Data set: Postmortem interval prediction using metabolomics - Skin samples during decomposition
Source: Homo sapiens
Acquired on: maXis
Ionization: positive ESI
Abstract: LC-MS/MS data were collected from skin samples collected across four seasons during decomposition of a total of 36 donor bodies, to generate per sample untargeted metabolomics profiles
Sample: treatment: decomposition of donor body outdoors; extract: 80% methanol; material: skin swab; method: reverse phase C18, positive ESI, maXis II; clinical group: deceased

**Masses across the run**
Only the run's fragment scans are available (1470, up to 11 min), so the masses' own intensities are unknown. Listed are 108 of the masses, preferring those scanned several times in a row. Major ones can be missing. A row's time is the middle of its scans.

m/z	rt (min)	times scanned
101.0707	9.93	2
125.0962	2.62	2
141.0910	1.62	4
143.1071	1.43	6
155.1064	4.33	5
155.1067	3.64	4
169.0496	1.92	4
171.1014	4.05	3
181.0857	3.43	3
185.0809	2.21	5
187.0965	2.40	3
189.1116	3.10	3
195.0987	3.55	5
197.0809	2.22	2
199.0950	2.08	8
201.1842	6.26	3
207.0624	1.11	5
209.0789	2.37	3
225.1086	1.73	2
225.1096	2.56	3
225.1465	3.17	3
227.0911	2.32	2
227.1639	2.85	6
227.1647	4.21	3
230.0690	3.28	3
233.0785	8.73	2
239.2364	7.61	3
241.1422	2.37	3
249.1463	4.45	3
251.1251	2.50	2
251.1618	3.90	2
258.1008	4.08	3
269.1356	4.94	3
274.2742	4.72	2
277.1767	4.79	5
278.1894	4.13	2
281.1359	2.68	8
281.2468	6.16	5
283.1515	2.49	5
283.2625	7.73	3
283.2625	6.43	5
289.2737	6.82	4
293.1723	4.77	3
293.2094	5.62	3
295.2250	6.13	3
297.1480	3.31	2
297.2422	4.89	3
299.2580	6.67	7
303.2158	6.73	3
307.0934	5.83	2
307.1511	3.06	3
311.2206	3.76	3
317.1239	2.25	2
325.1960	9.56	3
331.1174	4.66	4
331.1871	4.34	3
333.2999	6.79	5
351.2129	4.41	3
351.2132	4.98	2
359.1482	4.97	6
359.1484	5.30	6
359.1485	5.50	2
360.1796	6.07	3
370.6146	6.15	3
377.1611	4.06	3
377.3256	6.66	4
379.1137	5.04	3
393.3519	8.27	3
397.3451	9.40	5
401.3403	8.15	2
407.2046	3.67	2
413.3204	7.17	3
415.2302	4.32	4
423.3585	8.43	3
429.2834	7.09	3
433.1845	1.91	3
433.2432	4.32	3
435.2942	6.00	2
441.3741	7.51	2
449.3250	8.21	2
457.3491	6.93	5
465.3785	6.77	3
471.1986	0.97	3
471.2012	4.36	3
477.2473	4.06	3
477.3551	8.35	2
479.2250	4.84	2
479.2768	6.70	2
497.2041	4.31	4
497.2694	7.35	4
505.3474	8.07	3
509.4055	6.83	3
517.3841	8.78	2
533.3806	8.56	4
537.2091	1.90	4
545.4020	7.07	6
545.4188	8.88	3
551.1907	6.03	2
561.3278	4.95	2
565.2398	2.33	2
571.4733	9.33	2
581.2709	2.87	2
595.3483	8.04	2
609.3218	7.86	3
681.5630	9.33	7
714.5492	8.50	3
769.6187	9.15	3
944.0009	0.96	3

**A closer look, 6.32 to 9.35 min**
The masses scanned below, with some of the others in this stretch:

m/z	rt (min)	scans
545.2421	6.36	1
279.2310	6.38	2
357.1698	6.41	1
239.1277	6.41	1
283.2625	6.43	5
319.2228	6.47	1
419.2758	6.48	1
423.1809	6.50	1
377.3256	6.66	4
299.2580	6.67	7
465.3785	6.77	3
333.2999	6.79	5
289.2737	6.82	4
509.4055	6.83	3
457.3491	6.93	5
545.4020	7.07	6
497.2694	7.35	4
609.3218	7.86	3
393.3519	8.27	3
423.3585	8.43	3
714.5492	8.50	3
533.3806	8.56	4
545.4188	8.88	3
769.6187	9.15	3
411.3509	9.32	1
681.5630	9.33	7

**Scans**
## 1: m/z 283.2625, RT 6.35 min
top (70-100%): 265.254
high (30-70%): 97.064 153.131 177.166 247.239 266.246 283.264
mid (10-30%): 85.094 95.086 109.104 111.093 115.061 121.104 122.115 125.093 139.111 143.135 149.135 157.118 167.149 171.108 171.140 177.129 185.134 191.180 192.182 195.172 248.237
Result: Assigned ions: 265.254 C18H33O+, 171.140 C10H19O2+, 139.111 C9H15O+, 97.064 C6H9O+, 95.086 C7H11+. Ion formula C18H35O2+; adduct and structure open. Some main peaks are unassigned, so the spectrum may be mixed.

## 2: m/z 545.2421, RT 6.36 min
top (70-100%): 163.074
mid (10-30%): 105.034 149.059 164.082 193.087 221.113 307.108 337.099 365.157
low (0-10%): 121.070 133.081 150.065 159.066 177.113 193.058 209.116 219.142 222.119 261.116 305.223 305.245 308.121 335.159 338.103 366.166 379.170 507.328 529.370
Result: Ion formula probably C29H37O10+. This ion alone may not settle the call.

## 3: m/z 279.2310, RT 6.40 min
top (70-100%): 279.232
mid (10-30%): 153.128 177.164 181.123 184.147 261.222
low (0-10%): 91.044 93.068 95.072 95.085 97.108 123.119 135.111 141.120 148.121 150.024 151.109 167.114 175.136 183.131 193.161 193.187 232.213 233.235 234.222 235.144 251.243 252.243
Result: Ion formula probably C18H31O2+.

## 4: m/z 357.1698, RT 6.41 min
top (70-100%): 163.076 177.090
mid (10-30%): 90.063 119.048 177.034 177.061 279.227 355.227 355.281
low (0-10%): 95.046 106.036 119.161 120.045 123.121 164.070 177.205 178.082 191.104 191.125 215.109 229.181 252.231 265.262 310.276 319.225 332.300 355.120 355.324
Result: Ion formula probably C21H25O5+.
Structure candidates for C21H26O6 [M+H-H2O]+, most likely first:
  0.25 Hexahydrocurcumin, COc1cc(CCC(=O)CC(O)CCc2ccc(O)c(OC)c2)ccc1O
  0.75 other

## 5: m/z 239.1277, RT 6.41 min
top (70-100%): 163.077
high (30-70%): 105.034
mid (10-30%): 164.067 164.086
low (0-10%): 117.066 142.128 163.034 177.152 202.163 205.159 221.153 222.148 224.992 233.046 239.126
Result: C13H19O4+; most likely C13H18O4 as [M+H]+. No structure assigned. Class: Benzene and substituted derivatives. This scan alone may not settle the call.
Structure candidates for C13H18O4 [M+H]+, most likely first:
  0.17 1-(2-hydroxypropoxy)propan-2-yl benzoate, CC(O)COCC(C)OC(=O)c1ccccc1
  0.08 1-(1-hydroxypropan-2-yloxy)propan-2-yl benzoate, CC(CO)OCC(C)OC(=O)c1ccccc1
  0.08 2-(2-hydroxypropoxy)propyl benzoate, CC(O)COC(C)COC(=O)c1ccccc1
  0.05 3-(3-hydroxypropoxy)propyl benzoate, O=C(OCCCOCCCO)c1ccccc1
  0.04 2-(1-hydroxypropan-2-yloxy)propyl benzoate, CC(CO)OC(C)COC(=O)c1ccccc1
  0.58 other

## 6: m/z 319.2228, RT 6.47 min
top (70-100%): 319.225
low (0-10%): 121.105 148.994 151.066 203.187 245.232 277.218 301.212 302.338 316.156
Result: Ion formula C18H32NaO3+; adduct and structure open. This ion alone may not settle the call.

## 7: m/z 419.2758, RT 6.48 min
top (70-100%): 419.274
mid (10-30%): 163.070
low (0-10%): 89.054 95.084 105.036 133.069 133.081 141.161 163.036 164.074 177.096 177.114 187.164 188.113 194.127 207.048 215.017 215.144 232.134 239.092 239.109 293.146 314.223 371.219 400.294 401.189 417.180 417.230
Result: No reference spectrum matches. Formula: undetermined.

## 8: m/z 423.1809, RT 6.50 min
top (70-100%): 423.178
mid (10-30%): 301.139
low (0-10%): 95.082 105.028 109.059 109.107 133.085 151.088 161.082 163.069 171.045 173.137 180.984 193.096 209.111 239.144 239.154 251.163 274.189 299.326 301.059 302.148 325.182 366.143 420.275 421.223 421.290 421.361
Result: C23H28NaO6+; most likely C23H28O6 as [M+Na]+. No structure assigned. Class: Benzene and substituted derivatives. This scan alone may not settle the call.
Structure candidates for C23H28O6 [M+Na]+, most likely first:
  0.23 2-[2-(2-benzoyloxypropoxy)propoxy]propyl benzoate, CC(COC(=O)c1ccccc1)OCC(C)OCC(C)OC(=O)c1ccccc1
  0.04 [1-benzoyloxy-1-hydroxy-2-(1-hydroxypropyl)hexyl] benzoate, CCCCC(C(O)CC)C(O)(OC(=O)c1ccccc1)OC(=O)c1ccccc1
  0.04 (1-benzoyloxy-4-ethyl-3,5-dihydroxyheptyl) benzoate, CCC(O)C(CC)C(O)CC(OC(=O)c1ccccc1)OC(=O)c1ccccc1
  0.04 3-[3-(3-benzoyloxypropoxy)propoxy]propyl benzoate, O=C(OCCCOCCCOCCCOC(=O)c1ccccc1)c1ccccc1
  0.04 (1-benzoyloxy-3,5-dihydroxy-2,4-dimethylheptyl) benzoate, CCC(O)C(C)C(O)C(C)C(OC(=O)c1ccccc1)OC(=O)c1ccccc1
  0.61 other

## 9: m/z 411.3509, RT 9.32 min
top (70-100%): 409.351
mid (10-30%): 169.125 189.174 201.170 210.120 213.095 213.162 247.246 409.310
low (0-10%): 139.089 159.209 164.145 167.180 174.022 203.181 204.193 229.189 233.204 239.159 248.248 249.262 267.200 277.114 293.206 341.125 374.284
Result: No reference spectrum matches. Formula: undetermined. Fragments with one fitting formula: 167.180 C12H23+, 164.145 C11H18N+.

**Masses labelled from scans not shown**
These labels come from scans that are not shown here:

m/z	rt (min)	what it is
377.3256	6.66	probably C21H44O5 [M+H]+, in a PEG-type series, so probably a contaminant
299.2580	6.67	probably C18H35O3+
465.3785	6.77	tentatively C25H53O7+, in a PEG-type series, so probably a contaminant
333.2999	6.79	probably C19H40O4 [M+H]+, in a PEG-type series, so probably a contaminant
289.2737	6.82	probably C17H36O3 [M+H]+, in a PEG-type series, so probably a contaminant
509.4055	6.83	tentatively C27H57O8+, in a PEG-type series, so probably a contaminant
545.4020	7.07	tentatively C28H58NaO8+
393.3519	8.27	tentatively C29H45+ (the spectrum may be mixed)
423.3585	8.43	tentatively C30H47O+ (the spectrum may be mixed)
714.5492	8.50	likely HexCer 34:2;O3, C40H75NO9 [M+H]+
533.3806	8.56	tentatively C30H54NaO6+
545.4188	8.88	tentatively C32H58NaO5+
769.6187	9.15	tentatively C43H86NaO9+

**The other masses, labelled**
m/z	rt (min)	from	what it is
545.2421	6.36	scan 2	tentatively C29H37O10+
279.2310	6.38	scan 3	tentatively C18H31O2+
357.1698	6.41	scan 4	tentatively C21H25O5+
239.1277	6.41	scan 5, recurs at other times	probably C13H18O4 [M+H]+ (perhaps background, or a peak's tail)
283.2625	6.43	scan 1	probably C18H35O2+ (the spectrum may be mixed)
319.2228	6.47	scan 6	probably C18H32NaO3+
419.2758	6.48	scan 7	unassigned
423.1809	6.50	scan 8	probably C23H28O6 [M+Na]+
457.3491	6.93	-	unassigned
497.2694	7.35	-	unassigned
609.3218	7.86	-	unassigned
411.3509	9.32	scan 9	unassigned
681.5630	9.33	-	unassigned